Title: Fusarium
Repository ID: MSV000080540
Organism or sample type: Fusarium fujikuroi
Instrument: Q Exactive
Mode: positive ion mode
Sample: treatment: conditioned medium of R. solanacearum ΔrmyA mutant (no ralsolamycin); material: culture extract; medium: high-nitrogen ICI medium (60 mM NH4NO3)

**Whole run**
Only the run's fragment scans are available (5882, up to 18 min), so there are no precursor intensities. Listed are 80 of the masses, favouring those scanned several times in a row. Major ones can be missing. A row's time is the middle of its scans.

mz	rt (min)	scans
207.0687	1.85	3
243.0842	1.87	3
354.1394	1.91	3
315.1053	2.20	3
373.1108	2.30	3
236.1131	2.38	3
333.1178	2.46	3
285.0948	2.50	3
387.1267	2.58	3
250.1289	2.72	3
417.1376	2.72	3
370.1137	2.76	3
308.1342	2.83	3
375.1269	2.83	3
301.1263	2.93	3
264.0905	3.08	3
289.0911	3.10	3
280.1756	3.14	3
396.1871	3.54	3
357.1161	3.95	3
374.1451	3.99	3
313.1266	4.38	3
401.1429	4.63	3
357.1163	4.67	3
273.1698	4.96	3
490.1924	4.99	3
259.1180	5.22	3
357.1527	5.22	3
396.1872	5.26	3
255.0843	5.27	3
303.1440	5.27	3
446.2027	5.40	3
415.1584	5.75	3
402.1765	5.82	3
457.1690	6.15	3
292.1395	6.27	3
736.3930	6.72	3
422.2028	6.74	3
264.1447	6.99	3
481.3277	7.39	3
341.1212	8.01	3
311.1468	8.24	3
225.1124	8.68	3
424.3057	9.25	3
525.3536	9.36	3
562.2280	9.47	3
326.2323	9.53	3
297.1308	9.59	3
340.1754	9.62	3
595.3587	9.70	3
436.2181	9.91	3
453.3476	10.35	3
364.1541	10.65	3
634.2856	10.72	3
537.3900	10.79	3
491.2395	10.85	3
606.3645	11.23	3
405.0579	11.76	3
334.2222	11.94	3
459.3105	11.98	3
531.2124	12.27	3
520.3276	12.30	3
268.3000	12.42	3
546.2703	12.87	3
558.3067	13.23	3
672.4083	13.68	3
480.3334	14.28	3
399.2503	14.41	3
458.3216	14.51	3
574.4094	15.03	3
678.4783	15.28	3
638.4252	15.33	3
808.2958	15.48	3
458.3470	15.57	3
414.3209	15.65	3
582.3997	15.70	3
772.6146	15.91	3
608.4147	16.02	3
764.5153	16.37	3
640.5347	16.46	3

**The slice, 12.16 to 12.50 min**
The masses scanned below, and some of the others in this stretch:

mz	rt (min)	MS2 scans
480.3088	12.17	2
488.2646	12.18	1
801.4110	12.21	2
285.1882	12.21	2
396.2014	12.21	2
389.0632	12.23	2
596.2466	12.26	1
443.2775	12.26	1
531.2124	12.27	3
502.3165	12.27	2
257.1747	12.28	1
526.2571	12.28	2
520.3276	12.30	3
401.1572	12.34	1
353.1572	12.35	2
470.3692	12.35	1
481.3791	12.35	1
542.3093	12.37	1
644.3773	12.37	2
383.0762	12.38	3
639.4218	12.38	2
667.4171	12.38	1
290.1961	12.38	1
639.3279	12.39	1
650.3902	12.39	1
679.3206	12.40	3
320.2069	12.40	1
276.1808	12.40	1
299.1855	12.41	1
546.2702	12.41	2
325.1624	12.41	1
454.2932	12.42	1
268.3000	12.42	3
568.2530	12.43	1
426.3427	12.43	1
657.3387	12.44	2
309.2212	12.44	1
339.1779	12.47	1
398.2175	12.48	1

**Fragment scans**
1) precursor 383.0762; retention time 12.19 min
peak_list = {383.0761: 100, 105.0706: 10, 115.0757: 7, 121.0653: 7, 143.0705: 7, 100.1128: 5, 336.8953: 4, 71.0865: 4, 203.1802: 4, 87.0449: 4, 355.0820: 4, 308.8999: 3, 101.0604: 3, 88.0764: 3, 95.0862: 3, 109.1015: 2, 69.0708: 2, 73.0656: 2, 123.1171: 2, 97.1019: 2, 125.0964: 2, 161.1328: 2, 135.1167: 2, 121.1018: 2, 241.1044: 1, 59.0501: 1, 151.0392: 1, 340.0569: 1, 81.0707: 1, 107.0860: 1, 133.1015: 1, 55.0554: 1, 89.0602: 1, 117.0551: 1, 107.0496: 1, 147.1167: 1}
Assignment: Neutral losses: CO to 355.0820. Small ions: 161.1328 C12H17+, 147.1167 C11H15+, 135.1167 C10H15+, 133.1015 C10H13+, 123.1171 C9H15+, 121.1018 C9H13+, 117.0551 C5H9O3+, 109.1015 C8H13+, 107.0860 C8H11+, 105.0706 C8H9+, 101.0604 C5H9O2+, 100.1128 C6H14N+, 97.1019 C7H13+, 95.0862 C7H11+, 89.0602 C4H9O2+, 88.0764 C4H10NO+, 87.0449 C4H7O2+, 81.0707 C6H9+, 73.0656 C4H9O+, 71.0865 C5H11+, 69.0708 C5H9+, 59.0501 C3H7O+, 55.0554 C4H7+. Tentative formulas, best first: C12H19N2O10S+, score 0.11. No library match.

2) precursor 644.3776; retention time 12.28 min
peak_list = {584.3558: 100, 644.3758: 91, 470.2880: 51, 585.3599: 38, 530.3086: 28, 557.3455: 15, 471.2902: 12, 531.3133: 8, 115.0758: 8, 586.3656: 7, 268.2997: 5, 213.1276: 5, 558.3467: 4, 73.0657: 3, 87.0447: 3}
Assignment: Tentative composition C34H55NNaO9+. Estimated probability 0.65.
Peak formulas, by exact mass:
644.3758 precursor
584.3558 C32H51NNaO7+ loss of C2H4O2
557.3455 C31H50NaO7+ loss of C3H5NO2
530.3086 C28H45NNaO7+ loss of C6H10O2
470.2880 C26H41NNaO5+ loss of C8H14O4
268.2997 C18H38N+
213.1276 C15H17O+
115.0758 C6H11O2+

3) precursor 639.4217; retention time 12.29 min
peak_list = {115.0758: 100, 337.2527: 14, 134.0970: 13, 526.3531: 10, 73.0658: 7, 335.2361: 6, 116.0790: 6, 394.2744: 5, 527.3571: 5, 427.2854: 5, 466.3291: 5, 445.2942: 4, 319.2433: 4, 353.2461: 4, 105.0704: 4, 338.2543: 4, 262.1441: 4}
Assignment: Small ions: 134.0970 C9H12N+, 73.0658 C4H9O+. No formula scored well. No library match.

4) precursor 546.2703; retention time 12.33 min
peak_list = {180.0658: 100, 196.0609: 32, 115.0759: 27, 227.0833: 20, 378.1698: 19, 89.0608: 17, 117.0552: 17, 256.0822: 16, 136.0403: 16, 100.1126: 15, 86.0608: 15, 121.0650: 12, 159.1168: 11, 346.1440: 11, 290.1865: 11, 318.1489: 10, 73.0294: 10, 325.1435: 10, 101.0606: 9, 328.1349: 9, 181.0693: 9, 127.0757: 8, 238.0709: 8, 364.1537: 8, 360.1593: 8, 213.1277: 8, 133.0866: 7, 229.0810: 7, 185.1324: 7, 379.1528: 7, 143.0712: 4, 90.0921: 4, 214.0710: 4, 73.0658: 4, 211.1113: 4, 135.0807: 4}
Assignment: Ion C29H40NO9+, likely [M+H]+ of C29H39NO9; structure open. Estimated probability 0.78.
Peak formulas, by exact mass:
378.1698 C20H26O7+•
346.1440 C19H22O6+•
325.1435 C20H21O4+
318.1489 C18H22O5+•
256.0822 C11H14NO6+
238.0709 C11H12NO5+
214.0710 C9H12NO5+
213.1277 C15H17O+
196.0609 C9H10NO4+
185.1324 C14H17+
180.0658 C9H10NO3+
159.1168 C12H15+
136.0403 C7H6NO2+
133.0866 C6H13O3+
127.0757 C7H11O2+
121.0650 C8H9O+
117.0552 C5H9O3+
115.0759 C6H11O2+
101.0606 C5H9O2+
100.1126 C6H14N+
90.0921 C4H12NO+
89.0608 C4H9O2+
86.0608 C4H8NO+
73.0294 C3H5O2+

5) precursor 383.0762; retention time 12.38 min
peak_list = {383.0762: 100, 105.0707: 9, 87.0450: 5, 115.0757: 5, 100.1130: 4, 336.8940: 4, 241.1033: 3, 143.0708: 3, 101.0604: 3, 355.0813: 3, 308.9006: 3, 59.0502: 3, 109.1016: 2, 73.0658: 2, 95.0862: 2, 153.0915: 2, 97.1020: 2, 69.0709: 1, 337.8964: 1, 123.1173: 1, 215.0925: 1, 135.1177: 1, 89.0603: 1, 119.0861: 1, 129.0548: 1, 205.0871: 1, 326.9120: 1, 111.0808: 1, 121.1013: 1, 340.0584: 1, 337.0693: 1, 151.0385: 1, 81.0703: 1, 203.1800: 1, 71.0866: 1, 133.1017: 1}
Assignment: Neutral losses: CO to 355.0813. Small ions: 135.1177 C10H15+, 133.1017 C10H13+, 123.1173 C9H15+, 121.1013 C9H13+, 119.0861 C9H11+, 109.1016 C8H13+, 105.0707 C8H9+, 100.1130 C6H14N+, 97.1020 C7H13+, 95.0862 C7H11+, 89.0603 C4H9O2+, 87.0450 C4H7O2+, 81.0703 C6H9+, 73.0658 C4H9O+, 71.0866 C5H11+, 69.0709 C5H9+, 59.0502 C3H7O+. No formula scored well. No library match.

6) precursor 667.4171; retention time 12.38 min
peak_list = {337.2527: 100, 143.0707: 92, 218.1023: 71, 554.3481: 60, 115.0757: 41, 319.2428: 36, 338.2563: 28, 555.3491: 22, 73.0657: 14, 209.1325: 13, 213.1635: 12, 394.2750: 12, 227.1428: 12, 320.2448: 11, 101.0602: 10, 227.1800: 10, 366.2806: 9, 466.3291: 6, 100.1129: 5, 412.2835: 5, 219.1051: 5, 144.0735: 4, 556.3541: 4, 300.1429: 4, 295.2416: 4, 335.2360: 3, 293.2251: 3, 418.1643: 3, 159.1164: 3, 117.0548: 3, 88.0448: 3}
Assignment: Ion C35H59N2O10+, likely [M+NH4]+ of C35H55NO10; structure open. Estimated probability 0.94. Likely class: Steroids and steroid derivatives.
Peak formulas, by exact mass:
554.3481 C33H48NO6+
394.2750 C23H38O5+•
366.2806 C25H36NO+
337.2527 C24H33O+
319.2428 C24H31+
227.1800 C17H23+
227.1428 C16H19O+
218.1023 C9H16NO5+
213.1635 C16H21+
209.1325 C16H17+
115.0757 C6H11O2+
101.0602 C5H9O2+
100.1129 C6H14N+
73.0657 C4H9O+

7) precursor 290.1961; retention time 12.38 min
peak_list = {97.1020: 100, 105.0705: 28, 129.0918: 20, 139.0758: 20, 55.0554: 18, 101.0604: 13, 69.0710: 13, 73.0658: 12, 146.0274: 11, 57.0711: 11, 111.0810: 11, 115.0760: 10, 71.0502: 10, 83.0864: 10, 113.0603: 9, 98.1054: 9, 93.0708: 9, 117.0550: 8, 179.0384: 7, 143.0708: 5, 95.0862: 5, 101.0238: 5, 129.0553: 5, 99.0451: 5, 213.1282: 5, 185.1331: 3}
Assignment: Ion C14H28NO5+, likely [M+NH4]+ of C14H24O5; structure open. Estimated probability 0.97.
Peak formulas, by exact mass:
139.0758 C8H11O2+
129.0918 C7H13O2+ loss of C7H15NO3
129.0553 C6H9O3+ loss of C8H19NO2
117.0550 C5H9O3+ loss of C9H19NO2
115.0760 C6H11O2+ loss of C8H17NO3
113.0603 C6H9O2+ loss of C8H19NO3
111.0810 C7H11O+ loss of C7H17NO4
105.0705 C8H9+
101.0604 C5H9O2+ loss of C9H19NO3
101.0238 C4H5O3+ loss of C10H23NO2
99.0451 C5H7O2+ loss of C9H21NO3
97.1020 C7H13+ loss of C7H15NO5
95.0862 C7H11+ loss of C7H17NO5
93.0708 C7H9+
83.0864 C6H11+
73.0658 C4H9O+
71.0502 C4H7O+
69.0710 C5H9+
57.0711 C4H9+
55.0554 C4H7+

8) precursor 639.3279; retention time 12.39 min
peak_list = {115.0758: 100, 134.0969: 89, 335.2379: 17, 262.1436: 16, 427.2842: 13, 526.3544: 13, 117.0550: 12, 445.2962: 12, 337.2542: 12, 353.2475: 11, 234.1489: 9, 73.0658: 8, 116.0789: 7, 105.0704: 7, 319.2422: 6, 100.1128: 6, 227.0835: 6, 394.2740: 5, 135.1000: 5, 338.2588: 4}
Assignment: Small ions: 134.0969 C9H12N+, 117.0550 C5H9O3+, 105.0704 C8H9+, 100.1128 C6H14N+, 73.0658 C4H9O+. No formula scored well. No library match.

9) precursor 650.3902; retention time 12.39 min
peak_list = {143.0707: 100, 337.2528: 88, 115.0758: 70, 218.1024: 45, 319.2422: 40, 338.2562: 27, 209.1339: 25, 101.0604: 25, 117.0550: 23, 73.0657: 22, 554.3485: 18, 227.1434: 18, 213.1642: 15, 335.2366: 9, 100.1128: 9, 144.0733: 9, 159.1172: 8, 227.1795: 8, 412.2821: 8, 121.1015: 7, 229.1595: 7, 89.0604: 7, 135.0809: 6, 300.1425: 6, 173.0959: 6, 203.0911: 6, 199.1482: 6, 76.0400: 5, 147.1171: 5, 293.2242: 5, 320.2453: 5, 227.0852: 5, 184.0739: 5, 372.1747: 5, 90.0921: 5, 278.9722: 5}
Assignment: Elutes with scan 6, and the two masses fit one molecule, C35H55NO10, as [M+NH4]+ there and [M+H]+ here. The ion is then C35H56NO10+.
Peak formulas, by exact mass:
554.3485 C33H48NO6+
337.2528 C24H33O+
335.2366 C24H31O+
319.2422 C24H31+
229.1595 C16H21O+
227.1795 C17H23+
227.1434 C16H19O+
227.0852 C18H11+
218.1024 C9H16NO5+
213.1642 C16H21+
209.1339 C16H17+
203.0911 C9H15O5+
199.1482 C15H19+
173.0959 C12H13O+
159.1172 C12H15+
147.1171 C11H15+
135.0809 C9H11O+
121.1015 C9H13+
117.0550 C5H9O3+
115.0758 C6H11O2+
101.0604 C5H9O2+
100.1128 C6H14N+
90.0921 C4H12NO+
76.0400 C2H6NO2+
73.0657 C4H9O+

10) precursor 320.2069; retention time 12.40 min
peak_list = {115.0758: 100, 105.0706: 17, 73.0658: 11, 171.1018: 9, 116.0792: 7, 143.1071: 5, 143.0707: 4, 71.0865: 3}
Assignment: Ion C15H30NO6+, likely [M+NH4]+ of C15H26O6; structure open. Estimated probability 0.87.
Peak formulas, by exact mass:
171.1018 C9H15O3+ loss of C6H15NO3
143.1071 C8H15O2+ loss of C7H15NO4
115.0758 C6H11O2+
105.0706 C8H9+
73.0658 C4H9O+

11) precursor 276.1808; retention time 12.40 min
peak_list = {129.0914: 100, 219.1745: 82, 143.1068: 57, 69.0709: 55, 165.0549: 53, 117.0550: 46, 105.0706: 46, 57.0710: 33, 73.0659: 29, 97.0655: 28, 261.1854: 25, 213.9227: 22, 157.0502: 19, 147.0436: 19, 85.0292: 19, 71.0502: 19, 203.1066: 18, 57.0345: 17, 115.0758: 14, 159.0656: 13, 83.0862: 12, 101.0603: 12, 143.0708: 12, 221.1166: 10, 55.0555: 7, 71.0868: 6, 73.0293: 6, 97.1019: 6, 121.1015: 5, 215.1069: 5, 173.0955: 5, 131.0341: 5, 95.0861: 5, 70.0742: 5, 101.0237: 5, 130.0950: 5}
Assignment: Tentative composition C13H26NO5+. The call may need more than this one scan. Estimated probability 0.60.
Peak formulas, by exact mass:
159.0656 C7H11O4+ loss of C6H15NO
147.0436 C9H7O2+
143.1068 C8H15O2+ loss of C5H11NO3
131.0341 C5H7O4+ loss of C8H19NO
129.0914 C7H13O2+ loss of C6H13NO3
121.1015 C9H13+
117.0550 C5H9O3+ loss of C8H17NO2
115.0758 C6H11O2+ loss of C7H15NO3
105.0706 C8H9+
101.0603 C5H9O2+ loss of C8H17NO3
101.0237 C4H5O3+ loss of C9H21NO2
97.1019 C7H13+ loss of C6H13NO5
97.0655 C6H9O+ loss of C7H17NO4
95.0861 C7H11+ loss of C6H15NO5
85.0292 C4H5O2+ loss of C9H21NO3
83.0862 C6H11+ loss of C7H15NO5
73.0659 C4H9O+
73.0293 C3H5O2+
71.0868 C5H11+
71.0502 C4H7O+
69.0709 C5H9+
57.0710 C4H9+
57.0345 C3H5O+
55.0555 C4H7+

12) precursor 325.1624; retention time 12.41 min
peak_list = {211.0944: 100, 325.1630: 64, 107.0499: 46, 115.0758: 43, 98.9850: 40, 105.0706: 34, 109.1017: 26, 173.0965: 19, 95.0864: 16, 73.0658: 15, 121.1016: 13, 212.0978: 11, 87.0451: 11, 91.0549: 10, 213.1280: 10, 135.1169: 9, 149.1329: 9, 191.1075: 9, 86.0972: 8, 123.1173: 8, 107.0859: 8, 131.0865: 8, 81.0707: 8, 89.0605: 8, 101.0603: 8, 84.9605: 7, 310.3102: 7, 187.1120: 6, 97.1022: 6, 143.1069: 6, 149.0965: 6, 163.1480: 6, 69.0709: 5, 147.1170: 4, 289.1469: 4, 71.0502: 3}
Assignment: Ion C15H26NaO6+, likely [M+Na]+ of C15H26O6; structure open. Estimated probability 0.82.
Peak formulas, by exact mass:
325.1630 precursor
211.0944 C9H16NaO4+ loss of C6H10O2
191.1075 C12H15O2+
187.1120 C13H15O+
173.0965 C12H13O+
163.1480 C12H19+ loss of C3H7NaO6
149.1329 C11H17+ loss of C4H9NaO6
149.0965 C10H13O+
143.1069 C8H15O2+ loss of C7H11NaO4
135.1169 C10H15+ loss of C5H11NaO6
131.0865 C10H11+
123.1173 C9H15+
121.1016 C9H13+
115.0758 C6H11O2+
109.1017 C8H13+
107.0859 C8H11+
107.0499 C7H7O+
105.0706 C8H9+
101.0603 C5H9O2+
97.1022 C7H13+
95.0864 C7H11+
91.0549 C7H7+
89.0605 C4H9O2+
87.0451 C4H7O2+
81.0707 C6H9+
73.0658 C4H9O+
69.0709 C5H9+

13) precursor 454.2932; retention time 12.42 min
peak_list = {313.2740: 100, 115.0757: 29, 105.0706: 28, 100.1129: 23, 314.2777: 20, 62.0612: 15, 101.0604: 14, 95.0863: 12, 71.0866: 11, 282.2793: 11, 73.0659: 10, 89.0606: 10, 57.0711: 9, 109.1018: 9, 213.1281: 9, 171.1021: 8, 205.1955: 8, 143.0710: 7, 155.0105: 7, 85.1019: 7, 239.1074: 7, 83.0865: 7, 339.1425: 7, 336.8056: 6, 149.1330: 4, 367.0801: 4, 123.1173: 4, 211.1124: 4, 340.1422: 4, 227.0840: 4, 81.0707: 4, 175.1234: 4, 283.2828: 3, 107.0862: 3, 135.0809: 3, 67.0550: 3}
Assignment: lysophosphatidylethanolamine; LPE 16:0; C21H44NO7P; [M+H]+.
Peak formulas, by exact mass:
313.2740 C19H37O3+ loss of C2H8NO4P
282.2793 C18H36NO+ loss of C3H9O6P
213.1281 C15H17O+
205.1955 C15H25+
171.1021 C9H15O3+
155.0105 C3H8O5P+
149.1330 C11H17+
115.0757 C6H11O2+
109.1018 C8H13+
105.0706 C8H9+
101.0604 C5H9O2+
100.1129 C6H14N+
95.0863 C7H11+
89.0606 C4H9O2+
85.1019 C6H13+
83.0865 C6H11+
73.0659 C4H9O+
71.0866 C5H11+
62.0612 C2H8NO+
57.0711 C4H9+

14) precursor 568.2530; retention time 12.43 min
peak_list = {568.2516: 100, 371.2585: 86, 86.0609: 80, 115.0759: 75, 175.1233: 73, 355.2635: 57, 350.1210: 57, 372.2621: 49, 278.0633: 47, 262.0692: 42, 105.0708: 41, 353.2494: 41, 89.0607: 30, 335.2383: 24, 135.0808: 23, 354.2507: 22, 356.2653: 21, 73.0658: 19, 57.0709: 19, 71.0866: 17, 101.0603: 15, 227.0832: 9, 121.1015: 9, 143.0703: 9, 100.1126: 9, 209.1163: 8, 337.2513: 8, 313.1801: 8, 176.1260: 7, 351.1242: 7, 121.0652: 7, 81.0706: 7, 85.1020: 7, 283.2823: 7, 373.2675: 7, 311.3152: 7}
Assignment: Appears at about the same time as scan 4, and the two masses fit one molecule, C29H39NO9, as [M+H]+ there and [M+Na]+ here. So this ion is probably C29H39NNaO9+.
Peak formulas, by exact mass:
568.2516 precursor
353.2494 C24H33O2+
350.1210 C15H21NNaO7+
337.2513 C22H34NaO+
335.2383 C24H31O+
278.0633 C11H13NNaO6+
262.0692 C11H13NNaO5+
209.1163 C10H18NaO3+
135.0808 C9H11O+
121.1015 C9H13+
121.0652 C8H9O+
115.0759 C6H11O2+
105.0708 C8H9+
101.0603 C5H9O2+
100.1126 C6H14N+
89.0607 C4H9O2+
86.0609 C4H8NO+
85.1020 C6H13+
81.0706 C6H9+
73.0658 C4H9O+
71.0866 C5H11+
57.0709 C4H9+

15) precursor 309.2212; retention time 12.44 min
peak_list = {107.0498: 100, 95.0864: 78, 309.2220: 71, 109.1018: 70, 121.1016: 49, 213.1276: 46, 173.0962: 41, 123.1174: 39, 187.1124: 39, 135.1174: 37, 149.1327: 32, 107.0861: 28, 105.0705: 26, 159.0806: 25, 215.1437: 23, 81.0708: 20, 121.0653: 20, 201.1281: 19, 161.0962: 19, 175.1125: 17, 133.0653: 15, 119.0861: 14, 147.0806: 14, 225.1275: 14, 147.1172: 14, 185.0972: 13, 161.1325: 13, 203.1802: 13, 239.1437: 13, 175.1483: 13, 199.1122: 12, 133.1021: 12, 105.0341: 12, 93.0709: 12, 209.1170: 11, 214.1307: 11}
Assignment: Ion formula C22H29O+; adduct and structure open. Estimated probability 0.93.
Peak formulas, by exact mass:
309.2220 precursor
239.1437 C17H19O+ loss of C5H10
225.1275 C16H17O+ loss of C6H12
215.1437 C15H19O+ loss of C7H10
213.1276 C15H17O+ loss of C7H12
203.1802 C15H23+ loss of C7H6O
201.1281 C14H17O+ loss of C8H12
199.1122 C14H15O+ loss of C8H14
187.1124 C13H15O+ loss of C9H14
185.0972 C13H13O+ loss of C9H16
175.1483 C13H19+ loss of C9H10O
175.1125 C12H15O+ loss of C10H14
173.0962 C12H13O+ loss of C10H16
161.1325 C12H17+ loss of C10H12O
161.0962 C11H13O+ loss of C11H16
159.0806 C11H11O+ loss of C11H18
149.1327 C11H17+ loss of C11H12O
147.1172 C11H15+ loss of C11H14O
147.0806 C10H11O+ loss of C12H18
135.1174 C10H15+ loss of C12H14O
133.1021 C10H13+ loss of C12H16O
133.0653 C9H9O+ loss of C13H20
123.1174 C9H15+ loss of C13H14O
121.1016 C9H13+ loss of C13H16O
121.0653 C8H9O+ loss of C14H20
119.0861 C9H11+ loss of C13H18O
109.1018 C8H13+
107.0861 C8H11+
107.0498 C7H7O+
105.0705 C8H9+
105.0341 C7H5O+
95.0864 C7H11+
93.0709 C7H9+
81.0708 C6H9+

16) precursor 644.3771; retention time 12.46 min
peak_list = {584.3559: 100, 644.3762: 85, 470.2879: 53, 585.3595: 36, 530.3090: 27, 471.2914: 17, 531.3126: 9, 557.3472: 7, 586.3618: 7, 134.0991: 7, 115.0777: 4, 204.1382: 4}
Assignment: Tentative composition C34H55NNaO9+. Estimated probability 0.65.
Peak formulas, by exact mass:
644.3762 precursor
584.3559 C32H51NNaO7+ loss of C2H4O2
530.3090 C28H45NNaO7+ loss of C6H10O2
470.2879 C26H41NNaO5+ loss of C8H14O4
204.1382 C13H18NO+

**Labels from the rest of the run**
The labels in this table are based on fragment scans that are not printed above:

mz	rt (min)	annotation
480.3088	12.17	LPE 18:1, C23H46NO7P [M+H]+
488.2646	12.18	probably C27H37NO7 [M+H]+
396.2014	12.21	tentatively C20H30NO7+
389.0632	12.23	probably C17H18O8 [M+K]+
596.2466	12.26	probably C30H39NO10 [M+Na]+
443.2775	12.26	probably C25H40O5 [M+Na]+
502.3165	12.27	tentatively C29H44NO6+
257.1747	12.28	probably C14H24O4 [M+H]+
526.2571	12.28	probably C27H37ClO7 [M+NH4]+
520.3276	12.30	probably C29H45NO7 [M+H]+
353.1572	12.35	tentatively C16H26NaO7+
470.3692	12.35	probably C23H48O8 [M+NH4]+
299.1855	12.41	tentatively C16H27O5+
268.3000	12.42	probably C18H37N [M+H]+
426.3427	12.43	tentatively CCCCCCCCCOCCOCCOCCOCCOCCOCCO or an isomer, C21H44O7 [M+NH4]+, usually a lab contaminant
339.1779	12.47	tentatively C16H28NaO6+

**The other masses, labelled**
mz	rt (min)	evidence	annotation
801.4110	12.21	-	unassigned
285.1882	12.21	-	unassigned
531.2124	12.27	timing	probably [M+Na]+ of the molecule that gives 526.2571 (C27H37ClO7)
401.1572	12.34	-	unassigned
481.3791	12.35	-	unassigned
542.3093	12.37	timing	probably [M+Na]+ of the molecule that gives 520.3276 (C29H45NO7)
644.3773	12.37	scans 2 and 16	tentatively C34H55NNaO9+
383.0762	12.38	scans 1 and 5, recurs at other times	unassigned (perhaps background, or a peak's tail)
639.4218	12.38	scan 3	unassigned
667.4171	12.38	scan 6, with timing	probably [M+NH4]+ of the molecule that gives 650.3902 (C35H55NO10)
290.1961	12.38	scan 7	probably C14H24O5 [M+NH4]+
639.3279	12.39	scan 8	unassigned
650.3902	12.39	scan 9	probably C35H55NO10 [M+H]+
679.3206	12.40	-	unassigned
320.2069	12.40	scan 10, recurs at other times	probably C15H26O6 [M+NH4]+ (perhaps background, or a peak's tail)
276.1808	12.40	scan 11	tentatively C13H26NO5+
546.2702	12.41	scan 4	probably C29H39NO9 [M+H]+
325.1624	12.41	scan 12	probably C15H26O6 [M+Na]+
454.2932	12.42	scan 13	LPE 16:0, C21H44NO7P [M+H]+
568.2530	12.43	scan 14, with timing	probably [M+Na]+ of the molecule that gives 546.2702 (C29H39NO9)
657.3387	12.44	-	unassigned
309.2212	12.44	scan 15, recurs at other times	C22H29O+ (perhaps background, or a peak's tail)
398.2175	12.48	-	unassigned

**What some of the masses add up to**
- At 12.28 min, 2 masses probably come from one molecule, C27H37ClO7: 526.2571 [M+NH4]+ and 531.2124 [M+Na]+.
- At 12.30 min, 2 masses probably come from one molecule, C29H45NO7: 520.3276 [M+H]+ and 542.3093 [M+Na]+.
- At 12.39 min, 2 masses probably come from one molecule, C35H55NO10: 650.3902 [M+H]+ and 667.4171 [M+NH4]+.
- At 12.41 min, 2 masses probably come from one molecule, C29H39NO9: 546.2702 [M+H]+ and 568.2530 [M+Na]+.